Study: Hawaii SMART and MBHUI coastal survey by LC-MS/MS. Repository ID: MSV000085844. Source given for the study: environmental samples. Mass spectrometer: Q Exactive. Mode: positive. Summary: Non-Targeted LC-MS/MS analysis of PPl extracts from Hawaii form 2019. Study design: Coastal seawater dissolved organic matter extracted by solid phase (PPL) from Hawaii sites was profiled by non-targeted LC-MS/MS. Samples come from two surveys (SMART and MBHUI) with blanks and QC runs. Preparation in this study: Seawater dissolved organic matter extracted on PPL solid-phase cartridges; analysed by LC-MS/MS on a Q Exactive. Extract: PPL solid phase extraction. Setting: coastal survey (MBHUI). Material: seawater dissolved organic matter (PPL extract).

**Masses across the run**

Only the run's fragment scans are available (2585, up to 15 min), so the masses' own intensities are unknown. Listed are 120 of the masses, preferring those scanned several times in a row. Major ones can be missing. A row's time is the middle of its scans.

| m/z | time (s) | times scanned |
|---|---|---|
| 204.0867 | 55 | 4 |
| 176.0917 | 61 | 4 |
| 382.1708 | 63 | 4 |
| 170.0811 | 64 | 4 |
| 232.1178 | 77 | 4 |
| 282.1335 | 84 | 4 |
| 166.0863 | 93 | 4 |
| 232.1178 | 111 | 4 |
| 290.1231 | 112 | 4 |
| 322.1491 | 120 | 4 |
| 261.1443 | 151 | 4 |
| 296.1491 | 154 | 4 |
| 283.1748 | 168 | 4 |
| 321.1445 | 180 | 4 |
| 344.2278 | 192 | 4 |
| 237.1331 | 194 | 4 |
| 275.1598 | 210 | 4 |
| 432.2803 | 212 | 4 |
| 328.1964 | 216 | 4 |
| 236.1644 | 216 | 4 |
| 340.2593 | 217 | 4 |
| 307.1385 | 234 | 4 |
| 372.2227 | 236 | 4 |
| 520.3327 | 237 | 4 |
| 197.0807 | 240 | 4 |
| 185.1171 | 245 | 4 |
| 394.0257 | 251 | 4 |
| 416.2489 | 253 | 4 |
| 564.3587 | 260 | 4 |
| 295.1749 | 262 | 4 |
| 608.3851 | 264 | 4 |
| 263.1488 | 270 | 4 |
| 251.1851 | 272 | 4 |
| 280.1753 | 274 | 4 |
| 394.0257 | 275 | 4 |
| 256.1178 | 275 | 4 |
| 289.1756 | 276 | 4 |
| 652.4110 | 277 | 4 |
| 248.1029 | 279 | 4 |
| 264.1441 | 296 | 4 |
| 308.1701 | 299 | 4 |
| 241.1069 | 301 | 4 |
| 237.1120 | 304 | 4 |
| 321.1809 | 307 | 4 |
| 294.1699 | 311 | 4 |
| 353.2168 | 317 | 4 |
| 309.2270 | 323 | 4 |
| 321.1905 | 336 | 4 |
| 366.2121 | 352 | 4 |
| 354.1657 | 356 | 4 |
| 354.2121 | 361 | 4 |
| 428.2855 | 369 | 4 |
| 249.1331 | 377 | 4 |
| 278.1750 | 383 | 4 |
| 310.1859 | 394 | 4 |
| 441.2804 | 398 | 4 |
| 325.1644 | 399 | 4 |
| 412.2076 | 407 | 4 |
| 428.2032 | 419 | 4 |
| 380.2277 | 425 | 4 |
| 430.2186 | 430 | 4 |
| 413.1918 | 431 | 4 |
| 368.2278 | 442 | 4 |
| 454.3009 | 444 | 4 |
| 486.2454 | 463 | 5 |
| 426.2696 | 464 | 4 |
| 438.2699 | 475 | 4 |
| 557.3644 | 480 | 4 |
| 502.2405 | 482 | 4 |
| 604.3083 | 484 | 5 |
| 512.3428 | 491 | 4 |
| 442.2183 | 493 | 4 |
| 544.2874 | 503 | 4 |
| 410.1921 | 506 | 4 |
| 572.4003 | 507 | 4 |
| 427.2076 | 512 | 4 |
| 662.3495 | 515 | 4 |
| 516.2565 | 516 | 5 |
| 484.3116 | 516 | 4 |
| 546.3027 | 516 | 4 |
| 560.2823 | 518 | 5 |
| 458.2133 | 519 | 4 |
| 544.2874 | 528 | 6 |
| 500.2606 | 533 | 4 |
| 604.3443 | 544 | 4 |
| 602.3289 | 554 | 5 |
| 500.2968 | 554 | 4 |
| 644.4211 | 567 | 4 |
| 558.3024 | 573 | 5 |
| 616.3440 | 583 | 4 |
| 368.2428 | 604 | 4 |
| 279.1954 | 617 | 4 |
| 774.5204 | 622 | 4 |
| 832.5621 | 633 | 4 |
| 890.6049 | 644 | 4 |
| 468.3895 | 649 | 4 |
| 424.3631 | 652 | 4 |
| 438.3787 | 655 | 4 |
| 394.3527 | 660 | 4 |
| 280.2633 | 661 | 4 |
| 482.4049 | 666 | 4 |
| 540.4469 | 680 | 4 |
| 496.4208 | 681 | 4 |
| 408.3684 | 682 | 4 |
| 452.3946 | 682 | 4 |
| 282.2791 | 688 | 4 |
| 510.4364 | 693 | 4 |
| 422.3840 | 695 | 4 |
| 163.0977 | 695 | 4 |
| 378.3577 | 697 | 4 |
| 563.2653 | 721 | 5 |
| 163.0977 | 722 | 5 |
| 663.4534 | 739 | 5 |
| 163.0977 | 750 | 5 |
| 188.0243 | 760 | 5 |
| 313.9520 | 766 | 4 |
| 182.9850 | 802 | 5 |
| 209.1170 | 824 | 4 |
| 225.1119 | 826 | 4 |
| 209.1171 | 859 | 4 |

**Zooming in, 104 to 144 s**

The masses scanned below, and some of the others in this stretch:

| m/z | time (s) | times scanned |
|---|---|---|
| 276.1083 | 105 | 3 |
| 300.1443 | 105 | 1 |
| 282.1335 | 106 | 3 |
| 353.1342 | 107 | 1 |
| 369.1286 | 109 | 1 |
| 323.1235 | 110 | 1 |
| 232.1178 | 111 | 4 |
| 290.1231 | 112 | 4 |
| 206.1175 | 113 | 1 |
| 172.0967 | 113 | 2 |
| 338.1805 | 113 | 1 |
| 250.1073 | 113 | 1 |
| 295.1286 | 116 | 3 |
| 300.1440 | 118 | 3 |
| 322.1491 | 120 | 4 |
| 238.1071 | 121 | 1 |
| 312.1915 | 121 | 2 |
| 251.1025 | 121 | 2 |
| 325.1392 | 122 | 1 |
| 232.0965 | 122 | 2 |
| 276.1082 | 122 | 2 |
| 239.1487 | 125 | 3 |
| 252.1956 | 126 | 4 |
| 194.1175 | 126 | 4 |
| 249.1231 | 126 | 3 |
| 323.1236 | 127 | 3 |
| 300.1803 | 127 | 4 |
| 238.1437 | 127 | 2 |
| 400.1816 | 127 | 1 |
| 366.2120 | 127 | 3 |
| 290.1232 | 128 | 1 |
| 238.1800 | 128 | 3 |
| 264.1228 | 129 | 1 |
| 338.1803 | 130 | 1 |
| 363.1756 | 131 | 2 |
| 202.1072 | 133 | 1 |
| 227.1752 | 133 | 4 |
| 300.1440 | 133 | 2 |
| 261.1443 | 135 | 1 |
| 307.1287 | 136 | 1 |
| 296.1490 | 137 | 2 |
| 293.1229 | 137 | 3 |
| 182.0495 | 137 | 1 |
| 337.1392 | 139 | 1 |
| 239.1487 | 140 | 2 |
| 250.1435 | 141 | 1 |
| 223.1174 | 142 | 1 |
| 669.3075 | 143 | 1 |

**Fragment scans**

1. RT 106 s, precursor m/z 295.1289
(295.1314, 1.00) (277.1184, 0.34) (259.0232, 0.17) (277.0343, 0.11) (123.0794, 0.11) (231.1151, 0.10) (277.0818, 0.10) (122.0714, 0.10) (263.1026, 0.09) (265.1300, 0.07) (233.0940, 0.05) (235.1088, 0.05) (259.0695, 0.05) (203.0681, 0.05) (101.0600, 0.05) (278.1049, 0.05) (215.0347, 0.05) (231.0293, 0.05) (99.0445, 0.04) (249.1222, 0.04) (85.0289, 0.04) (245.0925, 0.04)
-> Ion C14H19N2O5+, likely [M+H]+ of C14H18N2O5; structure open.

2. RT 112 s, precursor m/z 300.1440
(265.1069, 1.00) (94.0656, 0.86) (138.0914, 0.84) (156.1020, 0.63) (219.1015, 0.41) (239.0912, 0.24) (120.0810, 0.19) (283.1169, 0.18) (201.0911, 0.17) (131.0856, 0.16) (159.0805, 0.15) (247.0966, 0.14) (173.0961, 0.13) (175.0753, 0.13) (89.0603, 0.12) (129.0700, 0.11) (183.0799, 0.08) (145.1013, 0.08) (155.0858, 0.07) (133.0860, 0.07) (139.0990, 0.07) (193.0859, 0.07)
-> The ion is C14H22NO6+.
Peak assignments: 89.0603 C4H9O2+; 129.0700 C10H9+; 131.0856 C10H11+ loss of C4H11NO6; 133.0860 C6H13O3+ loss of C8H9NO3; 145.1013 C11H13+ loss of C3H9NO6; 155.0858 C12H11+; 156.1020 C8H14NO2+ loss of C6H8O4; 159.0805 C11H11O+; 173.0961 C12H13O+; 175.0753 C11H11O2+; 193.0859 C11H13O3+ loss of C3H9NO3; 201.0911 C13H13O2+; 219.1015 C13H15O3+; 239.0912 C12H15O5+ loss of C2H7NO; 247.0966 C14H15O4+ loss of 2 H2O + NH3; 265.1069 C14H17O5+ loss of H2O + NH3

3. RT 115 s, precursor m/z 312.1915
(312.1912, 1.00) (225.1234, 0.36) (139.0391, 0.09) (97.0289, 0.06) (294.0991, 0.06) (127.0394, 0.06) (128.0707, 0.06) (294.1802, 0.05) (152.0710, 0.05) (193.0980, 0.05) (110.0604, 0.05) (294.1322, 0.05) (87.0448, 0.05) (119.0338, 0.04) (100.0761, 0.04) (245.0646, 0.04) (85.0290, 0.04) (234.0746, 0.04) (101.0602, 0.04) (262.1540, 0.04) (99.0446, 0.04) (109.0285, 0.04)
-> Level 4: C15H25N3O4 | [M+H]+.
Peak assignments: 85.0290 C4H5O2+; 87.0448 C4H7O2+; 97.0289 C5H5O2+; 99.0446 C5H7O2+; 100.0761 C5H10NO+; 101.0602 C5H9O2+; 109.0285 C6H5O2+; 110.0604 C6H8NO+; 119.0338 C4H7O4+ loss of C11H19N3; 127.0394 C6H7O3+ loss of C9H19N3O; 128.0707 C6H10NO2+ loss of C9H16N2O2; 139.0391 C7H7O3+ loss of C8H19N3O; 152.0710 C8H10NO2+ loss of C7H16N2O2; 193.0980 C10H13N2O2+ loss of C5H13NO2; 225.1234 C11H17N2O3+ loss of C4H9NO; 312.1912 precursor

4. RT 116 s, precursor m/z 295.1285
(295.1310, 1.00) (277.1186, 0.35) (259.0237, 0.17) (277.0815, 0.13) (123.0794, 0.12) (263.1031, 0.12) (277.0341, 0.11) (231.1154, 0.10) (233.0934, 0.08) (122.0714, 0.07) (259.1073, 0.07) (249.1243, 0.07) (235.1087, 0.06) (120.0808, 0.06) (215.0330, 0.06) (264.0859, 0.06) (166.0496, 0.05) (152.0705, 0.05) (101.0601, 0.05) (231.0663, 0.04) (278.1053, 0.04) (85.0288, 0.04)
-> Ion C14H19N2O5+, likely [M+H]+ of C14H18N2O5; structure open.

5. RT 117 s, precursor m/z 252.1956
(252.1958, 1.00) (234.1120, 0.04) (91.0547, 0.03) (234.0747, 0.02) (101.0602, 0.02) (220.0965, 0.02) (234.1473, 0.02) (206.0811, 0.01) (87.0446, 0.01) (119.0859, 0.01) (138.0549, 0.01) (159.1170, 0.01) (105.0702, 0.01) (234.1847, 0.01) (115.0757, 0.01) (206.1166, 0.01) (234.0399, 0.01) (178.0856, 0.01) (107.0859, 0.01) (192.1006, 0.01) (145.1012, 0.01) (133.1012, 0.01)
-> The ion is C15H26NO2+.

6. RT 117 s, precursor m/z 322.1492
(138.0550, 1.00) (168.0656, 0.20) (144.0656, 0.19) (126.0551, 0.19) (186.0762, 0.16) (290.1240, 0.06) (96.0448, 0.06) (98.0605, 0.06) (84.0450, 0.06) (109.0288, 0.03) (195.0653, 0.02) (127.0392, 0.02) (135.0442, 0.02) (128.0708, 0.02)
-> Ion C13H24NO8+, likely [M+H]+ of C13H23NO8; structure open. Likely class: Organooxygen compounds.
Peak assignments: 84.0450 C4H6NO+; 96.0448 C5H6NO+; 98.0605 C5H8NO+; 126.0551 C6H8NO2+ loss of C7H16O6; 138.0550 C7H8NO2+; 144.0656 C6H10NO3+ loss of C7H14O5; 168.0656 C8H10NO3+; 186.0762 C8H12NO4+ loss of C5H12O4; 290.1240 C12H20NO7+ loss of CH4O

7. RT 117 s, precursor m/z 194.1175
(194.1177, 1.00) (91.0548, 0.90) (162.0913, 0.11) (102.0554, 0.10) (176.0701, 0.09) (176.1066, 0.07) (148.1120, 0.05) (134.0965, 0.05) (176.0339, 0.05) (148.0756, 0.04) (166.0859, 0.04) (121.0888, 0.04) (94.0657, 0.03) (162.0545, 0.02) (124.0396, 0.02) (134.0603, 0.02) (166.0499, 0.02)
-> The ion is C11H16NO2+.
Peak assignments: 91.0548 C7H7+ loss of C4H9NO2; 102.0554 C4H8NO2+ loss of C7H8; 134.0965 C9H12N+ loss of C2H4O2; 148.0756 C9H10NO+ loss of C2H6O; 148.1120 C10H14N+ loss of CH2O2; 162.0913 C10H12NO+ loss of CH4O; 166.0859 C9H12NO2+ loss of C2H4; 176.1066 C11H14NO+ loss of H2O; 194.1177 precursor

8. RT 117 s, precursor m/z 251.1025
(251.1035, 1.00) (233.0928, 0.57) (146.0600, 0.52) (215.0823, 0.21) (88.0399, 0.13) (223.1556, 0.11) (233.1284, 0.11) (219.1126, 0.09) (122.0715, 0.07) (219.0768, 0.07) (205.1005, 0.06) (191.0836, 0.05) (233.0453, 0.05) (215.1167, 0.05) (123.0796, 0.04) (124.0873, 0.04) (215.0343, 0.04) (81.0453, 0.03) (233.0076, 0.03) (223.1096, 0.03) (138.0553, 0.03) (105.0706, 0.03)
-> The ion is C12H15N2O4+.
Peak assignments: 81.0453 C4H5N2+ loss of C8H10O4; 88.0399 C3H6NO2+ loss of C9H9NO2; 105.0706 C8H9+ loss of C4H6N2O4; 138.0553 C7H8NO2+ loss of C5H7NO2; 146.0600 C9H8NO+ loss of C3H7NO3; 215.0823 C12H11N2O2+ loss of 2 H2O; 219.0768 C11H11N2O3+ loss of CH4O; 233.0928 C12H13N2O3+ loss of H2O; 251.1035 precursor

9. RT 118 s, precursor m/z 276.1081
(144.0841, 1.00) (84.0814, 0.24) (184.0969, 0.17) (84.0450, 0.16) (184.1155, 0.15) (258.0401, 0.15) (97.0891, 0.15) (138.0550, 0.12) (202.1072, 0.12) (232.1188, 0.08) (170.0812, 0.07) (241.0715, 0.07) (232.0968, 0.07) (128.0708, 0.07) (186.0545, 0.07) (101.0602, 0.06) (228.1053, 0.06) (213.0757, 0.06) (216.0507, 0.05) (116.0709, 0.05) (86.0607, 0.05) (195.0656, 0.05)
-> Small ions: 138.0550 C7H8NO2+, 128.0708 C6H10NO2+, 116.0709 C5H10NO2+, 101.0602 C5H9O2+, 84.0814 C5H10N+, 84.0450 C4H6NO+. No confident formula. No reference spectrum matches.

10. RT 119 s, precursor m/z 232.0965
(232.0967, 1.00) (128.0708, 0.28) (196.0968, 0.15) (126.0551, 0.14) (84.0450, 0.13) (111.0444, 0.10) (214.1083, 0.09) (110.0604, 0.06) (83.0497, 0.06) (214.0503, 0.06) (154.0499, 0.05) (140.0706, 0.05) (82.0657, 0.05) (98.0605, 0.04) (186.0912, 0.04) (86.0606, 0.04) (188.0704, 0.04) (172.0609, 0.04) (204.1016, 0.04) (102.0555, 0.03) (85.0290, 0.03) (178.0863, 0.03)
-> The ion is C13H14NO3+.
Peak assignments: 82.0657 C5H8N+ loss of C8H6O3; 83.0497 C5H7O+ loss of C8H7NO2; 84.0450 C4H6NO+ loss of C9H8O2; 85.0290 C4H5O2+ loss of C9H9NO; 86.0606 C4H8NO+ loss of C9H6O2; 98.0605 C5H8NO+ loss of C8H6O2; 102.0555 C4H8NO2+ loss of C9H6O; 110.0604 C6H8NO+ loss of C7H6O2; 111.0444 C6H7O2+ loss of C7H7NO; 126.0551 C6H8NO2+ loss of C7H6O; 128.0708 C6H10NO2+ loss of C7H4O; 140.0706 C7H10NO2+ loss of C6H4O; 154.0499 C7H8NO3+ loss of C6H6; 178.0863 C10H12NO2+ loss of C3H2O; 186.0912 C12H12NO+ loss of CH2O2; 188.0704 C11H10NO2+ loss of C2H4O; 204.1016 C12H14NO2+ loss of CO; 232.0967 precursor

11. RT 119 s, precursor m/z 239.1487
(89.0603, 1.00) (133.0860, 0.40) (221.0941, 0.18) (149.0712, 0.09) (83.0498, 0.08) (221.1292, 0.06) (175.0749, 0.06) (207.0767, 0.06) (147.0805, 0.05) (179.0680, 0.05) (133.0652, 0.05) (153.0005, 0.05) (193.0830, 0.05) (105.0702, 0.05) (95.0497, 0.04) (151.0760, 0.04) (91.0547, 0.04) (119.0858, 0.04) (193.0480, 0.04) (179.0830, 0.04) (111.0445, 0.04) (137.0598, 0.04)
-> Ion C10H23O6+, likely [M+H]+ of C10H22O6; structure open.
Peak assignments: 83.0498 C5H7O+; 89.0603 C4H9O2+ loss of C6H14O4; 91.0547 C7H7+; 95.0497 C6H7O+; 105.0702 C8H9+; 133.0860 C6H13O3+ loss of C4H10O3; 151.0760 C9H11O2+
Structure candidates for C10H22O6 [M+H]+, most likely first: pentaethylene glycol, OCCOCCOCCOCCOCCO: 0.31; something else: 0.69

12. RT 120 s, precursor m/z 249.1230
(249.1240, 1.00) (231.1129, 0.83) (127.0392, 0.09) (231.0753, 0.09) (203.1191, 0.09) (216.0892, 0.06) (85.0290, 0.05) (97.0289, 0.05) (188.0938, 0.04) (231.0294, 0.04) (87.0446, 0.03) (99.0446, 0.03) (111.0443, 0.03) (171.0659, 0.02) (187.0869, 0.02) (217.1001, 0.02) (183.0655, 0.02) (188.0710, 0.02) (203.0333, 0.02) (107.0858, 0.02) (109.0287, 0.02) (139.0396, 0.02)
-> The ion is C13H17N2O3+.
Peak assignments: 85.0290 C4H5O2+ loss of C9H12N2O; 97.0289 C5H5O2+ loss of C8H12N2O; 127.0392 C6H7O3+ loss of C7H10N2; 203.1191 C12H15N2O+ loss of CH2O2; 231.1129 C13H15N2O2+ loss of H2O; 249.1240 precursor

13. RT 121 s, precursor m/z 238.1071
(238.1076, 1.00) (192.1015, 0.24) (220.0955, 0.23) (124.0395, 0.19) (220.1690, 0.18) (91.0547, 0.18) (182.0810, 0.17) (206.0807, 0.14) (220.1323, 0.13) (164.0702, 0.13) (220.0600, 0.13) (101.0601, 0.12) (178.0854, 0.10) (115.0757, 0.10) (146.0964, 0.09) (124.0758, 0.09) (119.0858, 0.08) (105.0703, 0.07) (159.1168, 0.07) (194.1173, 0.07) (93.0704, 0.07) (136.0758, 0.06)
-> The ion is C12H16NO4+.
Peak assignments: 91.0547 C7H7+ loss of C5H9NO4; 93.0704 C7H9+ loss of C5H7NO4; 101.0601 C5H9O2+ loss of C7H7NO2; 105.0703 C8H9+ loss of C4H7NO4; 115.0757 C6H11O2+ loss of C6H5NO2; 119.0858 C9H11+ loss of C3H5NO4; 124.0395 C6H6NO2+ loss of C6H10O2; 124.0758 C7H10NO+ loss of C5H6O3; 136.0758 C8H10NO+ loss of C4H6O3; 146.0964 C10H12N+ loss of C2H4O4; 164.0702 C9H10NO2+ loss of C3H6O2; 182.0810 C9H12NO3+ loss of C3H4O; 194.1173 C11H16NO2+ loss of CO2; 238.1076 precursor

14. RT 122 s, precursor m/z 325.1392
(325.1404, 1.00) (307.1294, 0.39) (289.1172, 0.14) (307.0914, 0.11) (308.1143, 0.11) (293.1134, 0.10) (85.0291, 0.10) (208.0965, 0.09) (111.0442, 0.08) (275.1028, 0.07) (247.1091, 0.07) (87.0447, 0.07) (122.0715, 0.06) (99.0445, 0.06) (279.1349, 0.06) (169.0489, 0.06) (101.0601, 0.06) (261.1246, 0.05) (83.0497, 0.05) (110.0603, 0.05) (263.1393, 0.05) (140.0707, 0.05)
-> Ion formula probably C15H21N2O6+.
Peak assignments: 83.0497 C5H7O+; 85.0291 C4H5O2+; 87.0447 C4H7O2+; 99.0445 C5H7O2+; 101.0601 C5H9O2+; 110.0603 C6H8NO+; 111.0442 C6H7O2+; 140.0707 C7H10NO2+ loss of C8H11NO4; 208.0965 C11H14NO3+ loss of C4H7NO3; 247.1091 C13H15N2O3+ loss of C2H6O3; 261.1246 C14H17N2O3+ loss of CH2O2 + H2O; 263.1393 C14H19N2O3+ loss of CH2O3; 275.1028 C14H15N2O4+; 279.1349 C14H19N2O4+ loss of CH2O2; 293.1134 C14H17N2O5+ loss of CH4O; 307.1294 C15H19N2O5+ loss of H2O; 308.1143 C15H18NO6+ loss of NH3; 325.1404 precursor

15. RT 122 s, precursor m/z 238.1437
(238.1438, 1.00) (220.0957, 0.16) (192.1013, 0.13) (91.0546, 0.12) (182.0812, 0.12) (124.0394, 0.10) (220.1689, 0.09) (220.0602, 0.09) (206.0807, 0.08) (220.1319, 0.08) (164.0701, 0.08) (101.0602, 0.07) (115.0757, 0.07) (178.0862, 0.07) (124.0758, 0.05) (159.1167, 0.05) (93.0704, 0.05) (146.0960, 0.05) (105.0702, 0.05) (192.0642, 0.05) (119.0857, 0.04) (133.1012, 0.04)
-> Ion formula probably C13H20NO3+.
Peak assignments: 91.0546 C7H7+ loss of C6H13NO3; 93.0704 C7H9+ loss of C6H11NO3; 101.0602 C5H9O2+ loss of C8H11NO; 105.0702 C8H9+ loss of C5H11NO3; 115.0757 C6H11O2+ loss of C7H9NO; 119.0857 C9H11+ loss of C4H9NO3; 124.0394 C6H6NO2+ loss of C7H14O; 124.0758 C7H10NO+ loss of C6H10O2; 133.1012 C10H13+ loss of C3H7NO3; 146.0960 C10H12N+ loss of C3H8O3; 159.1167 C12H15+ loss of CH5NO3; 178.0862 C10H12NO2+ loss of C3H8O; 182.0812 C9H12NO3+ loss of C4H8; 238.1438 precursor

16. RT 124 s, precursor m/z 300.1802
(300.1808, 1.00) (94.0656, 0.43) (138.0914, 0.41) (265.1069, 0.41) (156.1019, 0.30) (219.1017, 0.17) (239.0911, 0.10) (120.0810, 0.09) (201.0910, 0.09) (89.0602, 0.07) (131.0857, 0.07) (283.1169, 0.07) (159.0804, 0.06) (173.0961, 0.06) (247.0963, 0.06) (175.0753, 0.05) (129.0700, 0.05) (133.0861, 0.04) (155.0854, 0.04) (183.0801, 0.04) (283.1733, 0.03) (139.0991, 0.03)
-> The ion is C15H26NO5+.
Peak assignments: 89.0602 C4H9O2+; 94.0656 C6H8N+; 120.0810 C8H10N+ loss of C7H16O5; 129.0700 C10H9+; 131.0857 C10H11+; 133.0861 C6H13O3+ loss of C9H13NO2; 138.0914 C8H12NO+ loss of C7H14O4; 155.0854 C12H11+; 156.1019 C8H14NO2+ loss of C7H12O3; 159.0804 C11H11O+; 173.0961 C12H13O+; 183.0801 C13H11O+; 201.0910 C13H13O2+; 219.1017 C13H15O3+; 300.1808 precursor

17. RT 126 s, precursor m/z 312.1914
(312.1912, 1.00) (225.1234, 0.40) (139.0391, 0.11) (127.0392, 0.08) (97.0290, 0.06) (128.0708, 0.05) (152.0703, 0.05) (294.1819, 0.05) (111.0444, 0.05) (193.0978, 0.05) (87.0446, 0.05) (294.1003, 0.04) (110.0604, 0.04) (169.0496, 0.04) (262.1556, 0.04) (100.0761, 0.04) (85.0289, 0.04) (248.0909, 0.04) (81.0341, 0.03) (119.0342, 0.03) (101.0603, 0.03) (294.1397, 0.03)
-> Losses from the precursor: H2O to 294.1819. Small ions: 139.0391 C7H7O3+, 128.0708 C6H10NO2+, 127.0392 C6H7O3+, 119.0342 C4H7O4+, 111.0444 C6H7O2+, 110.0604 C6H8NO+, 101.0603 C5H9O2+, 100.0761 C5H10NO+, 97.0290 C5H5O2+, 87.0446 C4H7O2+, 85.0289 C4H5O2+, 81.0341 C5H5O+. No confident formula. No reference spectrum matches.

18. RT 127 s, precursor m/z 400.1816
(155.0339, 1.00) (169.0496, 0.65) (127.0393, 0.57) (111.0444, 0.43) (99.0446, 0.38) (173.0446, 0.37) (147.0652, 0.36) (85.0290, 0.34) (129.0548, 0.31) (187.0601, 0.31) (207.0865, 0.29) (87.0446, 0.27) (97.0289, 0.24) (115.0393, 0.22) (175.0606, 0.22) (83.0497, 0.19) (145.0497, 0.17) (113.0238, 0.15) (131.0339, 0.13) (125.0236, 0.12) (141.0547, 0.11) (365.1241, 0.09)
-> Ion C15H30NO11+, likely [M+NH4]+ of C15H26O11; structure open. Likely class: Organooxygen compounds.
Peak assignments: 83.0497 C5H7O+; 85.0290 C4H5O2+; 87.0446 C4H7O2+; 97.0289 C5H5O2+; 99.0446 C5H7O2+; 111.0444 C6H7O2+; 113.0238 C5H5O3+; 115.0393 C5H7O3+; 125.0236 C6H5O3+; 127.0393 C6H7O3+; 129.0548 C6H9O3+; 131.0339 C5H7O4+; 141.0547 C7H9O3+; 145.0497 C6H9O4+; 147.0652 C6H11O4+; 155.0339 C7H7O4+; 169.0496 C8H9O4+; 173.0446 C7H9O5+; 175.0606 C7H11O5+; 187.0601 C8H11O5+; 207.0865 C8H15O6+ loss of C7H15NO5

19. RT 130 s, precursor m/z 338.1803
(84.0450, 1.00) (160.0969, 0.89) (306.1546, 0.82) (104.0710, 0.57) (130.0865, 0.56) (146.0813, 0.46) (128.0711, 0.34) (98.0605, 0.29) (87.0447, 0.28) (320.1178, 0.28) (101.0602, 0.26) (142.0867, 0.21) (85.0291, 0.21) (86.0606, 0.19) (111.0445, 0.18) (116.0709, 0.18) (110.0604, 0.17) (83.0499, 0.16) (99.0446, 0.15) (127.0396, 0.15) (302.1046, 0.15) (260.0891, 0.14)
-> Ion C14H28NO8+, likely [M+H]+ of C14H27NO8; structure open. Likely class: Organooxygen compounds.
Peak assignments: 83.0499 C5H7O+; 84.0450 C4H6NO+; 85.0291 C4H5O2+; 86.0606 C4H8NO+; 87.0447 C4H7O2+; 98.0605 C5H8NO+; 99.0446 C5H7O2+; 101.0602 C5H9O2+; 104.0710 C4H10NO2+; 110.0604 C6H8NO+; 111.0445 C6H7O2+; 116.0709 C5H10NO2+; 127.0396 C6H7O3+; 128.0711 C6H10NO2+; 130.0865 C6H12NO2+; 142.0867 C7H12NO2+ loss of C7H16O6; 146.0813 C6H12NO3+ loss of C8H16O5; 160.0969 C7H14NO3+ loss of C7H14O5; 260.0891 C11H16O7+•

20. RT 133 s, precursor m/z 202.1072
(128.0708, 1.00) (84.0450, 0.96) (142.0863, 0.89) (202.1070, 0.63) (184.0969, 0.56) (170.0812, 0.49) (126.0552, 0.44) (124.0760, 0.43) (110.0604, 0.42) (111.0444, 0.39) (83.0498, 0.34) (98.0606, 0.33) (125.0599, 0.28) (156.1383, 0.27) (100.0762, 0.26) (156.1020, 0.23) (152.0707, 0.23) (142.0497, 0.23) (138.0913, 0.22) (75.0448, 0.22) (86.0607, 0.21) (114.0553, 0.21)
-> The ion is C9H16NO4+.
Peak assignments: 75.0448 C3H7O2+ loss of C6H9NO2; 83.0498 C5H7O+ loss of C4H9NO3; 84.0450 C4H6NO+ loss of C5H10O3; 86.0607 C4H8NO+ loss of C5H8O3; 98.0606 C5H8NO+ loss of C4H8O3; 100.0762 C5H10NO+ loss of C4H6O3; 110.0604 C6H8NO+ loss of C3H8O3; 111.0444 C6H7O2+ loss of C3H9NO2; 114.0553 C5H8NO2+ loss of C4H8O2; 124.0760 C7H10NO+ loss of C2H6O3; 125.0599 C7H9O2+ loss of C2H7NO2; 126.0552 C6H8NO2+ loss of C3H8O2; 128.0708 C6H10NO2+ loss of C3H6O2; 138.0913 C8H12NO+ loss of CH2O2 + H2O; 142.0497 C6H8NO3+ loss of C3H8O; 142.0863 C7H12NO2+ loss of C2H4O2; 152.0707 C8H10NO2+; 156.1020 C8H14NO2+ loss of CH2O2; 170.0812 C8H12NO3+ loss of CH4O; 184.0969 C9H14NO3+ loss of H2O; 202.1070 precursor

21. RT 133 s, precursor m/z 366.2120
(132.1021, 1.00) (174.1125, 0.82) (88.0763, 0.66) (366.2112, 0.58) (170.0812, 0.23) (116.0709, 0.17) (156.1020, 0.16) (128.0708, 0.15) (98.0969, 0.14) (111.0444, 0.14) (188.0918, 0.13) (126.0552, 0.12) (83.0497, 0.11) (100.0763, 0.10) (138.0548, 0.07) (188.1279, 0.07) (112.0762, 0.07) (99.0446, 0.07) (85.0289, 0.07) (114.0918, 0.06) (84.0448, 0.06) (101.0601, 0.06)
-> Candidate ion formulas, none certain: C16H32NO8+ 0.84. If C16H32NO8+: fragment formulas: 188.1279 C9H18NO3+, 188.0918 C8H14NO4+, 174.1125 C8H16NO3+, 170.0812 C8H12NO3+, 156.1020 C8H14NO2+, 111.0444 C6H7O2+, 101.0601 C5H9O2+, 99.0446 C5H7O2+, 85.0289 C4H5O2+, 83.0497 C5H7O+. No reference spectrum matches.

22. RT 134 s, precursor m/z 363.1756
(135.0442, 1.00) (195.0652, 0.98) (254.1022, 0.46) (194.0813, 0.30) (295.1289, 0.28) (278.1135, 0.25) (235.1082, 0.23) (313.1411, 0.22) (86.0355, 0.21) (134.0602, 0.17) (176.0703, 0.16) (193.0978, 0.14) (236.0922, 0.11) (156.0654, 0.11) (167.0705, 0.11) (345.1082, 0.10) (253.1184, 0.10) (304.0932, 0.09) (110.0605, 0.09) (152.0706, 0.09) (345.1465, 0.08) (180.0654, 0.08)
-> Ion C15H27N2O8+, likely [M+H]+ of C15H26N2O8; structure open. Likely class: Organooxygen compounds.
Peak assignments: 110.0605 C6H8NO+; 134.0602 C8H8NO+; 135.0442 C8H7O2+; 152.0706 C8H10NO2+; 156.0654 C7H10NO3+; 167.0705 C9H11O3+ loss of C6H16N2O5; 176.0703 C10H10NO2+; 180.0654 C9H10NO3+; 193.0978 C10H13N2O2+; 194.0813 C10H12NO3+; 195.0652 C10H11O4+; 235.1082 C12H15N2O3+; 236.0922 C12H14NO4+; 253.1184 C12H17N2O4+; 254.1022 C12H16NO5+; 295.1289 C14H19N2O5+; 313.1411 C14H21N2O6+
Structure candidates for C15H26N2O8 [M+H]+, most likely first: COC(=O)C1(OC)CC(O)C(NC(C)=O)C(C(NC(C)=O)C(C)O)O1 (in silico): 0.14; something else: 0.86

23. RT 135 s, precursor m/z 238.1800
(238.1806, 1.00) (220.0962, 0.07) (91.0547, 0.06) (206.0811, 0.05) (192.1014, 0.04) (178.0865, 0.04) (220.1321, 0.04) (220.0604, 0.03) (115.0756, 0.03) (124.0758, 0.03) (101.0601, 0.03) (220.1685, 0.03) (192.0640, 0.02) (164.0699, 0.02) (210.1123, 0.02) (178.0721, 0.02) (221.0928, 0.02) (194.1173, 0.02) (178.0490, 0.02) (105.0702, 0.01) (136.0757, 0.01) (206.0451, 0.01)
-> Ion formula probably C14H24NO2+.

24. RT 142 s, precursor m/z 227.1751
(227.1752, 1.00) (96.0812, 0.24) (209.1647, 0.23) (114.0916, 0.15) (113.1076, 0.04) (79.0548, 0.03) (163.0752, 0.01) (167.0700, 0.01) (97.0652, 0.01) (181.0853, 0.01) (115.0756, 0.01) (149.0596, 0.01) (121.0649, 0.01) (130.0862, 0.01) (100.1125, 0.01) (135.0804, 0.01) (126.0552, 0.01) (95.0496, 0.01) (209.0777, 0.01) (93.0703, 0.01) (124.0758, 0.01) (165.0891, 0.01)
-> The ion is C12H23N2O2+.
Peak assignments: 79.0548 C6H7+ loss of C6H16N2O2; 96.0812 C6H10N+ loss of C6H13NO2; 97.0652 C6H9O+ loss of C6H14N2O; 113.1076 C6H13N2+ loss of C6H10O2; 114.0916 C6H12NO+ loss of C6H11NO; 115.0756 C6H11O2+ loss of C6H12N2; 121.0649 C8H9O+; 130.0862 C6H12NO2+ loss of C6H11N; 209.1647 C12H21N2O+ loss of H2O; 227.1752 precursor

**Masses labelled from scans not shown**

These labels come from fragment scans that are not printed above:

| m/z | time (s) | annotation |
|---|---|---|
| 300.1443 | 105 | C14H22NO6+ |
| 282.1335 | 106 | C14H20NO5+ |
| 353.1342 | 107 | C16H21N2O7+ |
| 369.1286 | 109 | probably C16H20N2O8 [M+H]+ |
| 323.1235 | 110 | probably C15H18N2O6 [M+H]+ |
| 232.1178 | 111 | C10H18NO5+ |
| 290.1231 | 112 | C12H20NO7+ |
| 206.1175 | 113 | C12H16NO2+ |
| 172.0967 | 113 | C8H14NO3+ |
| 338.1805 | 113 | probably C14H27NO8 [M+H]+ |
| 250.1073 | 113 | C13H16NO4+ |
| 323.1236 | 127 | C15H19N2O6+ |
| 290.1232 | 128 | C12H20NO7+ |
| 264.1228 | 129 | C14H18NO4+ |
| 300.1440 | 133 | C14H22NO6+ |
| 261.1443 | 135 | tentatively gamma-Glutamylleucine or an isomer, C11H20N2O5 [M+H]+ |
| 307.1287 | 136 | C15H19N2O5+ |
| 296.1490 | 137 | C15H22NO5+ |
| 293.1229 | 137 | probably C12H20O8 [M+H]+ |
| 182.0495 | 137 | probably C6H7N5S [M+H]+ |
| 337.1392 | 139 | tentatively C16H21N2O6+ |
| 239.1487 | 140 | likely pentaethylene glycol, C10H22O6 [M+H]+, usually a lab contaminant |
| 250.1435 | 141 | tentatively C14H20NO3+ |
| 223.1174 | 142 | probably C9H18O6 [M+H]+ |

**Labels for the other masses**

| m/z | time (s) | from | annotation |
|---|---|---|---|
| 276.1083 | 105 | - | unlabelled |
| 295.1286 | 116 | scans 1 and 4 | probably C14H18N2O5 [M+H]+ |
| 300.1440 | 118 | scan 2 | C14H22NO6+ |
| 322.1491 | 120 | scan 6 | probably C13H23NO8 [M+H]+ |
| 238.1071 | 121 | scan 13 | C12H16NO4+ |
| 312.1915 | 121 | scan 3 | probably C15H25N3O4 [M+H]+ |
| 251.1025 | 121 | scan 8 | C12H15N2O4+ |
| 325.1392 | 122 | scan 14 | tentatively C15H21N2O6+ |
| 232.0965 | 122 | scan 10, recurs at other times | C13H14NO3+ (perhaps background, or a peak's tail) |
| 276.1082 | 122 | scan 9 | unlabelled |
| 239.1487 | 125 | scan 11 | probably C10H22O6 [M+H]+, in a PEG-type series, so probably a contaminant |
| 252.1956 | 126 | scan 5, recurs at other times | probably C15H26NO2+ (perhaps background, or a peak's tail) |
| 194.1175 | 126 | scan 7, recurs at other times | C11H16NO2+ (perhaps background, or a peak's tail) |
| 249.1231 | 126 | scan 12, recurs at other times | C13H17N2O3+ (perhaps background, or a peak's tail) |
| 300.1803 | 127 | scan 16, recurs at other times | C15H26NO5+ (perhaps background, or a peak's tail) |
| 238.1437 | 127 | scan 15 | tentatively C13H20NO3+ |
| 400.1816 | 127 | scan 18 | probably C15H26O11 [M+NH4]+ |
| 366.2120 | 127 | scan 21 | unlabelled |
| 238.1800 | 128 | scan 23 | tentatively C14H24NO2+ |
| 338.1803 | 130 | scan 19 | probably C14H27NO8 [M+H]+ |
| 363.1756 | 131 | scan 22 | probably C15H26N2O8 [M+H]+ |
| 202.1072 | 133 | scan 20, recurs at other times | C9H16NO4+ (perhaps background, or a peak's tail) |
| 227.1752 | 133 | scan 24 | C12H23N2O2+ |
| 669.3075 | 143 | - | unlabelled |